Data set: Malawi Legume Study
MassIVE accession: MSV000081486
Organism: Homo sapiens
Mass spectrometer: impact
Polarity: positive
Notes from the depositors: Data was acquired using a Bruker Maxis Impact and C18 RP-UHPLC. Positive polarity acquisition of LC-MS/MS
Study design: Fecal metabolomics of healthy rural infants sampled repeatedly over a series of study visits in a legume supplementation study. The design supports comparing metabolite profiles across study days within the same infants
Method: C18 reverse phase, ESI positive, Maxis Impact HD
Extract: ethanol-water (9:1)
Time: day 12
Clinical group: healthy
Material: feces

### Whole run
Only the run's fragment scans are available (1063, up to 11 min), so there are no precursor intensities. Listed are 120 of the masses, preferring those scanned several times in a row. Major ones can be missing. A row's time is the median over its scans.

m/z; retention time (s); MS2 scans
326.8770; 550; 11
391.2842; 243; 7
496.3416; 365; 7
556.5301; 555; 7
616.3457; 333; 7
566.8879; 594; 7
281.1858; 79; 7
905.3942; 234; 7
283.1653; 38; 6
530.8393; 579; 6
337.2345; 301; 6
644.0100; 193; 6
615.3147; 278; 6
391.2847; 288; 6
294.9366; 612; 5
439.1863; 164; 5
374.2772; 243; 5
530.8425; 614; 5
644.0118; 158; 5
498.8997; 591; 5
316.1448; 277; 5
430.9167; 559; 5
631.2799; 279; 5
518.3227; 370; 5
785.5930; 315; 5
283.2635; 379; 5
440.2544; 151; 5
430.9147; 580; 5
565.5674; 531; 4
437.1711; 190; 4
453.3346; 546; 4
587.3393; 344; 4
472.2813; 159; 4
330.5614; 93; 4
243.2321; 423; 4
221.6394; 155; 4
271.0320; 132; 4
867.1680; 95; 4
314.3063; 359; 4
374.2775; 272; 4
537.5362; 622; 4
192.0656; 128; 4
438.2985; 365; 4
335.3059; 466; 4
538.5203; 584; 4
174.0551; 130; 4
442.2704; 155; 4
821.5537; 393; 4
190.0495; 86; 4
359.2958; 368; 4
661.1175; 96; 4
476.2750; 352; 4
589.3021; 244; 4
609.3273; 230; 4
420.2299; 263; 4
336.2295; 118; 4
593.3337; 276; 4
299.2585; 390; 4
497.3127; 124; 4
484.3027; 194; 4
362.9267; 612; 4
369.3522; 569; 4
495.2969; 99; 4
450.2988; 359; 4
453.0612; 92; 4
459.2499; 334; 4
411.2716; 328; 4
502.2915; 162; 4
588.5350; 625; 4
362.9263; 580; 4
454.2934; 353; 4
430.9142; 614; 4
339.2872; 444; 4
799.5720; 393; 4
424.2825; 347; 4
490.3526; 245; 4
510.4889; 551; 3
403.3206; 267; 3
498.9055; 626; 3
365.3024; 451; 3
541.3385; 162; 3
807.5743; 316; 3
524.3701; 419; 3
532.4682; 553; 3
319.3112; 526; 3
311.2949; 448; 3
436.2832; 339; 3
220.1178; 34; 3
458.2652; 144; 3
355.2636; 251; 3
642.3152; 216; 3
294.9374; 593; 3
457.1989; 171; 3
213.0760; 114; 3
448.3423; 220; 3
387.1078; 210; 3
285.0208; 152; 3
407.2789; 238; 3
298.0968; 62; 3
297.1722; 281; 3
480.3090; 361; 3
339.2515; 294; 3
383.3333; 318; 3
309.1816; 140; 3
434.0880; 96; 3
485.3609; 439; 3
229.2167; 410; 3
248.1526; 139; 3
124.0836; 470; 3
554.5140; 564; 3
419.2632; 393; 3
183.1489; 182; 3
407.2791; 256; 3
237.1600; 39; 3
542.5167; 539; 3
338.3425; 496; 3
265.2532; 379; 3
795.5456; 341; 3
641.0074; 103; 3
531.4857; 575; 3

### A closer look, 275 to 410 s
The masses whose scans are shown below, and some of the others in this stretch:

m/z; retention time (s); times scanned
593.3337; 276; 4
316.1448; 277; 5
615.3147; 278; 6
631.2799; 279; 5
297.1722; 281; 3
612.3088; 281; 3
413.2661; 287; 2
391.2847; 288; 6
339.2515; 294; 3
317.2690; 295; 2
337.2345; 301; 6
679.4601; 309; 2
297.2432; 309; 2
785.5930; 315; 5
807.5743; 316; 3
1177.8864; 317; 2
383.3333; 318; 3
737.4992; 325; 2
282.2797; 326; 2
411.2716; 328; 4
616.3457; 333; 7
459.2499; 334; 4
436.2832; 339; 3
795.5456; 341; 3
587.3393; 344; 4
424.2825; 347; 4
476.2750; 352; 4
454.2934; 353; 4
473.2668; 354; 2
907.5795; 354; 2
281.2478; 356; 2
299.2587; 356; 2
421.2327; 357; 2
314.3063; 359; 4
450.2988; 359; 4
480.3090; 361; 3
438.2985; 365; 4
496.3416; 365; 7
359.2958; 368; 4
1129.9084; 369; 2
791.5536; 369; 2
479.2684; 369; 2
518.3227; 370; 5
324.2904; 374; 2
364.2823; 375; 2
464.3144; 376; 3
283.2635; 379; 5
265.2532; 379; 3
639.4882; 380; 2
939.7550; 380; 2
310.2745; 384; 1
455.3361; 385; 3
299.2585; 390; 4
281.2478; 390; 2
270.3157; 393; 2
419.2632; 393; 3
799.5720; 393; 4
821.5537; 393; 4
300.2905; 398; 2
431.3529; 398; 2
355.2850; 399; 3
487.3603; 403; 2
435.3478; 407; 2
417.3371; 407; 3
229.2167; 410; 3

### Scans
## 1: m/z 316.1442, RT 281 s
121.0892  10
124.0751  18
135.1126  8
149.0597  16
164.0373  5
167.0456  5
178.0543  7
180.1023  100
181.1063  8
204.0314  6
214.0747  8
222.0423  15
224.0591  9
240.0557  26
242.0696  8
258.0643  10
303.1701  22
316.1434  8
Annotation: By mass alone: 135.1126 C5H15N2O2+, 124.0751 C7H10NO+. Formula: undetermined. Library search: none.

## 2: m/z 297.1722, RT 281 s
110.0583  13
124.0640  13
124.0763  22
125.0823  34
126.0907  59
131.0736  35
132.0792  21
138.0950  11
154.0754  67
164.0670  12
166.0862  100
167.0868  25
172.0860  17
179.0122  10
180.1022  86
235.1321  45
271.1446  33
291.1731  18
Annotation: By mass alone: 126.0907 C7H12NO+. Formula: undetermined. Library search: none.

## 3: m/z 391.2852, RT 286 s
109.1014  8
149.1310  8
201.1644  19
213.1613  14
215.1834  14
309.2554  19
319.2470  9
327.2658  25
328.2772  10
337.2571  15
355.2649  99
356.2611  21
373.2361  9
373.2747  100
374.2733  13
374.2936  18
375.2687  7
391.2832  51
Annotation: The ion is C24H39O4+.

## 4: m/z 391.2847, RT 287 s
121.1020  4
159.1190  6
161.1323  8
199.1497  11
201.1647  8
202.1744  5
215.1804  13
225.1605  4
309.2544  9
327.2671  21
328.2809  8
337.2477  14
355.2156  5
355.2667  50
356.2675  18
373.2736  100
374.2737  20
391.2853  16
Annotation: The ion is C24H39O4+. This scan alone may not settle the call.

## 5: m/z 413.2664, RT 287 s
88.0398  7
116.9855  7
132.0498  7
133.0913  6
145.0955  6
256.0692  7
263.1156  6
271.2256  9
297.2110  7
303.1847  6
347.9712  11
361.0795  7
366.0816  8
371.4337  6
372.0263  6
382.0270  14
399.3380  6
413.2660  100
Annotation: Best ion formula, uncertain: C24H38NaO4+. This scan alone may not settle the call.

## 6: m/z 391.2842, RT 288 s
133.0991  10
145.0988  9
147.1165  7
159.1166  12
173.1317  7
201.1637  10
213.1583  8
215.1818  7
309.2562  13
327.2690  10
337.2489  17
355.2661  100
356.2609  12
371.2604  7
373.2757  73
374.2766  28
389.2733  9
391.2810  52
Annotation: The ion is C24H39O4+. This scan alone may not settle the call.

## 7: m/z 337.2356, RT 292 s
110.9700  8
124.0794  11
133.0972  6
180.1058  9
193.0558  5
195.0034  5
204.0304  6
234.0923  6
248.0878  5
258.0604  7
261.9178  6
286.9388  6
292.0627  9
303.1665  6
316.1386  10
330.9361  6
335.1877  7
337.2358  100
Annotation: Best ion formula, uncertain: C18H34NaO4+. Another ion of the same compound would help confirm this.

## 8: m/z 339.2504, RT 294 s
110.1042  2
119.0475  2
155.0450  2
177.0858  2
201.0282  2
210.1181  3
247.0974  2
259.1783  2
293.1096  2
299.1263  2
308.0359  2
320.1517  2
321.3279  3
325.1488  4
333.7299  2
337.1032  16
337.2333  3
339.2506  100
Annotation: Best ion formula, uncertain: C18H36NaO4+. This scan alone may not settle the call.

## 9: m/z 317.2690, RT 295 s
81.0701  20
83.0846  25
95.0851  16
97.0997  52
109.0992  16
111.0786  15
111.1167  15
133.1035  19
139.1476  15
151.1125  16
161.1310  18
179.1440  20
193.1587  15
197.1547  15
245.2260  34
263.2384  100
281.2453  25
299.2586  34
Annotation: The ion is C18H37O4+. This scan alone may not settle the call.

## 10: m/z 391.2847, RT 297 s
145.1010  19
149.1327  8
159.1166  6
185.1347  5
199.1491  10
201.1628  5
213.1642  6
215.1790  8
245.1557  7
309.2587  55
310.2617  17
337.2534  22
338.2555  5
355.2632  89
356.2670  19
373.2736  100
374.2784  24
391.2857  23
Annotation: Tentatively 12-Ketolithocholic acid, CC(CCC(=O)O)C1CCC2C3CCC4CC(O)CCC4(C)C3CC(=O)C12C (C24H38O4, [M+H]+). (p = 0.60).
Candidates for C24H38O4 [M+H]+, with the chance of each: 12-Ketolithocholic acid, CC(CCC(=O)O)C1CCC2C3CCC4CC(O)CCC4(C)C3CC(=O)C12C: 60%; CC(CCC(=O)O)C1CCC2C3CCC4CCCCC4(C)C3C(=O)C(O)C12C: 7%; 3beta-Hydroxy-11-oxo-5beta-cholan-24-oic Acid, CC(CCC(=O)O)C1CCC2C3CCC4CC(O)CCC4(C)C3C(=O)CC12C: 4%; 3a,7k-chenodeoxy-cholic-acid, CC(CCC(=O)O)C1CCC2C3C(=O)CC4CC(O)CCC4(C)C3CCC12C: 4%; 7beta-Hydroxy-12-oxo-5beta-cholan-24-oic Acid, CC(CCC(=O)O)C1CCC2C3C(O)CC4CCCCC4(C)C3CC(=O)C12C: 4%; other: 21%
Assigned peaks: m/z 145.1010 C11H13+; m/z 149.1327 C11H17+; m/z 159.1166 C12H15+; m/z 201.1628 C15H21+; m/z 213.1642 C16H21+; m/z 215.1790 C16H23+; m/z 355.2632 C24H35O2+ (loss of 2 H2O); m/z 373.2736 C24H37O3+ (loss of H2O); m/z 391.2857 C24H39O4+ (precursor)

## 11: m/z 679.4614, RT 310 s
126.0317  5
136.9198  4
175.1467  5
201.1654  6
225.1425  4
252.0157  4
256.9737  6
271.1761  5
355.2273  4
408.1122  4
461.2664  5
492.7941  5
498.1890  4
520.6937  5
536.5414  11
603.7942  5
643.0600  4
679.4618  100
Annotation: Best ion formula, uncertain: C33H68NaO12+. Another ion of the same compound would help confirm this.

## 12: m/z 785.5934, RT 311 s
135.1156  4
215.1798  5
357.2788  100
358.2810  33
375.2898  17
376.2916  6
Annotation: The ion is C48H81O8+. This scan alone may not settle the call. (p = 0.98).
Candidates for C24H40O4 [2M+H]+, with the chance of each: ChenoDeoxyCholic acid, CC(CCC(=O)O)C1CCC2C3C(O)CC4CC(O)CCC4(C)C3CCC12C: 23%; Deoxycholic acid, CC(CCC(=O)O)C1CCC2C3CCC4CC(O)CCC4(C)C3CC(O)C12C: 12%; Hyodeoxycholic acid, CC(CCC(=O)O)C1CCC2C3CC(O)C4CC(O)CCC4(C)C3CCC12C: 8%; CC(CCC(=O)O)C1CCC2C3CCC4CC(O)CCC4(C)C3C(O)CC12C: 7%; 1beta,3alpha-Dihydroxy-5beta-cholan-24-oic Acid, CC(CCC(=O)O)C1CCC2C3CCC4CC(O)CC(O)C4(C)C3CCC12C: 6%; other: 44%
Assigned peaks: m/z 135.1156 C10H15+; m/z 215.1798 C16H23+; m/z 357.2788 C24H37O2+; m/z 375.2898 C24H39O3+

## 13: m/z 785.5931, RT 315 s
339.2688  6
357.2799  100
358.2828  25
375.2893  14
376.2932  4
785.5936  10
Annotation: The ion is C48H81O8+. This scan alone may not settle the call.

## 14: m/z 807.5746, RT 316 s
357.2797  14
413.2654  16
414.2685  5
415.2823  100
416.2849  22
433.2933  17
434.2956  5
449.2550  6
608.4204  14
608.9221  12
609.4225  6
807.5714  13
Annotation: The ion is C48H80NaO8+. This scan alone may not settle the call. (p = 0.95).
Assigned peaks: m/z 413.2654 C24H38NaO4+; m/z 433.2933 C26H41O5+; m/z 807.5714 C48H80NaO8+ (precursor)

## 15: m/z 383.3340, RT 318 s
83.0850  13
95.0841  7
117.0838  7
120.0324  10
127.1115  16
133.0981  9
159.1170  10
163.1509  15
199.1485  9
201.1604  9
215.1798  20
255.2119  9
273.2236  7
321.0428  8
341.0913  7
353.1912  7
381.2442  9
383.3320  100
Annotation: By mass alone: 127.1115 C8H15O+, 83.0850 C6H11+. Formula: undetermined. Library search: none.

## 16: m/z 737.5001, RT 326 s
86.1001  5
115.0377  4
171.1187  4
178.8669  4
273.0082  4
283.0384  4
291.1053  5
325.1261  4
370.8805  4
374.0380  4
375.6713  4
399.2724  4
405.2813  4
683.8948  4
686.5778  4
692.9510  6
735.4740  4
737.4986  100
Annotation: Best ion formula, uncertain: C36H74NaO13+. Another ion of the same compound would help confirm this.

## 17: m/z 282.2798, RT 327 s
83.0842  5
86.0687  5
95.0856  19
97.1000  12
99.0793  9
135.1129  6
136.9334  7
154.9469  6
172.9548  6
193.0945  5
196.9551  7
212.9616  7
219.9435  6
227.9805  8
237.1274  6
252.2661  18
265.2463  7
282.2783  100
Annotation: The ion is C18H36NO+. This scan alone may not settle the call.

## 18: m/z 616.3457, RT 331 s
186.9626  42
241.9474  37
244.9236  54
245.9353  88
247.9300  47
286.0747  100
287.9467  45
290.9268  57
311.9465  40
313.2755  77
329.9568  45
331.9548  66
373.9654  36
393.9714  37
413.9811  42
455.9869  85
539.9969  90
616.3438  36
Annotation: The ion is C27H55NO12P+. This scan alone may not settle the call. Some main peaks are unassigned, so the spectrum may be mixed.

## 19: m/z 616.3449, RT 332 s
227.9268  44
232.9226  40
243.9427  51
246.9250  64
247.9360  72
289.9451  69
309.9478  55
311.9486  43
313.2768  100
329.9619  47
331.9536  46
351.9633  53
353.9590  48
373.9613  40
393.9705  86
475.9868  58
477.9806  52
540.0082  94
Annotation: The ion is C27H55NO12P+. This scan alone may not settle the call. Some main peaks are unassigned, so the spectrum may be mixed.

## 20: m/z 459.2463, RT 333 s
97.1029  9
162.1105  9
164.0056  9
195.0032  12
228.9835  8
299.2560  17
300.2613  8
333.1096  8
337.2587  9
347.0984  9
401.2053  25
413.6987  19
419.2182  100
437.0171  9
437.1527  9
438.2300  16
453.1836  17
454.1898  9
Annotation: Formula: undetermined. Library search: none.

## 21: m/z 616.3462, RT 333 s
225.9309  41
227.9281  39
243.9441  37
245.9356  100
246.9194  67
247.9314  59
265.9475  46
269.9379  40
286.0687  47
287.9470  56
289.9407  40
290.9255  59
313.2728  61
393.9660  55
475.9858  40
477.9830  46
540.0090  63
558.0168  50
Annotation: The ion is C27H55NO12P+. This scan alone may not settle the call. Some main peaks are unassigned, so the spectrum may be mixed.

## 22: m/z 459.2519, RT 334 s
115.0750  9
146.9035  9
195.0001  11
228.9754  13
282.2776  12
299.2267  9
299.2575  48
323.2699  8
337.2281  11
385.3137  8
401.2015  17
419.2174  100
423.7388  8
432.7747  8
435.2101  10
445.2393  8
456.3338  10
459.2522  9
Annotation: By mass alone: 115.0750 C6H11O2+. Candidate ion formulas, none certain: C23H40O7P+, score 0.08. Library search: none.

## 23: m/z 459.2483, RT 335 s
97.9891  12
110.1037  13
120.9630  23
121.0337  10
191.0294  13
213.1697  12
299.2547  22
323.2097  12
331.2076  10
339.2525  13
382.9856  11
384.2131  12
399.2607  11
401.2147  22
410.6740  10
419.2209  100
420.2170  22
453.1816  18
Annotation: Best ion formula, uncertain: C21H41NaO7P+.

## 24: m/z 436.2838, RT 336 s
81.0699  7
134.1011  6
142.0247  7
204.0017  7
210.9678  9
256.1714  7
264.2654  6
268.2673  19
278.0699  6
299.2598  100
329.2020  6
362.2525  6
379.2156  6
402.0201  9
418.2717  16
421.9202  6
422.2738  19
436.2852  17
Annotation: Best ion formula, uncertain: C21H43NO6P+. This scan alone may not settle the call.

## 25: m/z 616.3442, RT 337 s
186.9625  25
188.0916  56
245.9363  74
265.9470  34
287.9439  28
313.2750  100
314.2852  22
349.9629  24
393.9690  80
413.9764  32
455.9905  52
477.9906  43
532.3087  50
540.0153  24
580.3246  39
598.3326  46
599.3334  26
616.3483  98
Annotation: Losses from the precursor: H2O to 598.3326. Formula: undetermined. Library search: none.

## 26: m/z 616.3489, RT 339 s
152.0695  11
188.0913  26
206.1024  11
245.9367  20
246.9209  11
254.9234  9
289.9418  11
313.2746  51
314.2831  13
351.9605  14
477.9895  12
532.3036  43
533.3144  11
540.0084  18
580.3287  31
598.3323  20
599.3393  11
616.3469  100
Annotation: Likely formula C27H54NO12P ([M+H]+, ion C27H55NO12P+).

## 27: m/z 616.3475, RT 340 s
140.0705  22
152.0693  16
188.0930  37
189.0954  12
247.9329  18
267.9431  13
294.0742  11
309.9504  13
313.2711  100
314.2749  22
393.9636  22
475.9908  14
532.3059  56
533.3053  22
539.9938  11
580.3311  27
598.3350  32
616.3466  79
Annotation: The ion is C27H55NO12P+. This scan alone may not settle the call.

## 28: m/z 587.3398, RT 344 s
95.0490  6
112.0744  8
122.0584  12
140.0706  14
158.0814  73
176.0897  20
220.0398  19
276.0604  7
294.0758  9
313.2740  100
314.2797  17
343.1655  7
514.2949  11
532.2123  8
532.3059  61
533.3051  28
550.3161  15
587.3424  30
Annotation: Losses from the precursor: 3 H2O to 533.3051. By mass alone: 140.0706 C7H10NO2+, 95.0490 C6H7O+. Formula: undetermined. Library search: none.

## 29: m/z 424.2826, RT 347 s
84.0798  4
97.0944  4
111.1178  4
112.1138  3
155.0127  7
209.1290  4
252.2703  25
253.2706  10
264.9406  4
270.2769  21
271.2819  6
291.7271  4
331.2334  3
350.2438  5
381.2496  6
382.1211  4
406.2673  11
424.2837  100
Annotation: Best ion formula, uncertain: C20H43NO6P+. This scan alone may not settle the call.

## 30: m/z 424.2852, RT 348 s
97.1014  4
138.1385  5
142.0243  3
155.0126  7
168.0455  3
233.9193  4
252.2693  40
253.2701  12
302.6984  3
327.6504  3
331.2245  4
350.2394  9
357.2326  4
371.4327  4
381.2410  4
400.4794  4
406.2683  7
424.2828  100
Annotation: By mass alone: 97.1014 C7H13+. Formula: undetermined. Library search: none.

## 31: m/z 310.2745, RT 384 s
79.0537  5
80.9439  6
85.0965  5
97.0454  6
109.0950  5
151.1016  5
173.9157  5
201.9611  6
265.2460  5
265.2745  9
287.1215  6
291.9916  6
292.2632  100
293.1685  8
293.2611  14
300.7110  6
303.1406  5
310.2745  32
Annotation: The ion is C19H36NO2+. (p = 0.97).
Assigned peaks: m/z 79.0537 C6H7+; m/z 292.2632 C19H34NO+ (loss of H2O); m/z 310.2745 C19H36NO2+ (precursor)

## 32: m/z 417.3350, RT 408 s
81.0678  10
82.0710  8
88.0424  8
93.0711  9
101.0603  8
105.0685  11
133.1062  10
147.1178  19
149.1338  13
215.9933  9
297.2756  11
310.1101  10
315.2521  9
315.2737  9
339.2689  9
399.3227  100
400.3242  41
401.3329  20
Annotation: The ion is C27H45O3+. This scan alone may not settle the call.

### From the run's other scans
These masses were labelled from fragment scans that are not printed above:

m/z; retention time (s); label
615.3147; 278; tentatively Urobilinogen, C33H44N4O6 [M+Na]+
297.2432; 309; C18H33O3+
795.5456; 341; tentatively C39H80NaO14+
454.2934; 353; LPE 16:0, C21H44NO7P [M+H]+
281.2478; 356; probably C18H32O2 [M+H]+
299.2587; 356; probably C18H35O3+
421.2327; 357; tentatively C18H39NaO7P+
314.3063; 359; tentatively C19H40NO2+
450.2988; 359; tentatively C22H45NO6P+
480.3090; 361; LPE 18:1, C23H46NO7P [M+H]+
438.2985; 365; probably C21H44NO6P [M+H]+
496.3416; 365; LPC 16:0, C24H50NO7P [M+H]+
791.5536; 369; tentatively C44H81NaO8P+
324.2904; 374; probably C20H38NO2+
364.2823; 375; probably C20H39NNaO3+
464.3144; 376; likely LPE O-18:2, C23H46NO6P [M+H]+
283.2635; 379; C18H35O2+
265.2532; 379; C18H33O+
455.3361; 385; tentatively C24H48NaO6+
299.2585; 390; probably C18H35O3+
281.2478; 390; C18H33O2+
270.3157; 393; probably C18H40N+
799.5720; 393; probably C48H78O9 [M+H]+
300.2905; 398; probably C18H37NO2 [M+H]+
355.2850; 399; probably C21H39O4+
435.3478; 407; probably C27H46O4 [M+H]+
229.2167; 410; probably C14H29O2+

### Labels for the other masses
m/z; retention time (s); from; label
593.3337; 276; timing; probably [M+H]+ of the molecule that gives 615.3147 (tentatively Urobilinogen)
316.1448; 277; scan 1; unknown
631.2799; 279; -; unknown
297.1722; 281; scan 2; unknown
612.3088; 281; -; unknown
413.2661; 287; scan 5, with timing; probably [M+Na]+ of the molecule that gives 391.2847 (tentatively 12-Ketolithocholic acid)
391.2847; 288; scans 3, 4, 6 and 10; tentatively 12-Ketolithocholic acid, C24H38O4 [M+H]+
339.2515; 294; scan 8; tentatively C18H36NaO4+
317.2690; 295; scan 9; probably C18H37O4+
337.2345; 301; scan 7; tentatively C18H34NaO4+
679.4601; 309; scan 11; tentatively C33H68NaO12+
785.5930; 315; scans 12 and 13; probably C48H81O8+
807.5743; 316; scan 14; probably C48H80NaO8+
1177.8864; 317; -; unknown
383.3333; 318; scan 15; unknown
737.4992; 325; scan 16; tentatively C36H74NaO13+
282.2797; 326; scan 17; probably C18H36NO+
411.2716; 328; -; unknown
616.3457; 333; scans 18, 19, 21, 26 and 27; probably C27H54NO12P [M+H]+
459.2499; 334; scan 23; tentatively C21H41NaO7P+
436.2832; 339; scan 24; tentatively C21H43NO6P+
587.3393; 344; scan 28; unknown
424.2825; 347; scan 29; tentatively C20H43NO6P+
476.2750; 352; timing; probably [M+Na]+ of the molecule that gives 454.2934 (LPE 16:0)
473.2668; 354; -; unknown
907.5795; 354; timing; probably [2M+H]+ of the molecule that gives 454.2934 (LPE 16:0)
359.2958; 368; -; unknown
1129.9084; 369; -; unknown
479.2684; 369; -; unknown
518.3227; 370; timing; probably [M+Na]+ of the molecule that gives 496.3416 (LPC 16:0)
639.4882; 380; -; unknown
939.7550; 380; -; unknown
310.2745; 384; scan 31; C19H36NO2+
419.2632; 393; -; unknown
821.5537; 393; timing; probably [M+Na]+ of the molecule that gives 799.5720 (C48H78O9)
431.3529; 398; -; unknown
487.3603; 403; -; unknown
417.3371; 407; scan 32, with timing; probably [M+H-H2O]+ of the molecule that gives 435.3478 (C27H46O4)

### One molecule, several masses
- At 278 s, 2 masses probably come from one molecule, tentatively Urobilinogen (C33H44N4O6): 615.3147 [M+Na]+ and 593.3337 [M+H]+.
- At 288 s, 2 masses probably come from one molecule, tentatively 12-Ketolithocholic acid (C24H38O4): 391.2847 [M+H]+ and 413.2661 [M+Na]+.
- At 353 s, 3 masses probably come from one molecule, LPE 16:0 (C21H44NO7P): 454.2934 [M+H]+, 476.2750 [M+Na]+ and 907.5795 [2M+H]+.
- At 365 s, 2 masses probably come from one molecule, LPC 16:0 (C24H50NO7P): 496.3416 [M+H]+ and 518.3227 [M+Na]+.
- At 393 s, 2 masses probably come from one molecule, C48H78O9: 799.5720 [M+H]+ and 821.5537 [M+Na]+.
- At 407 s, 2 masses probably come from one molecule, C27H46O4: 435.3478 [M+H]+ and 417.3371 [M+H-H2O]+.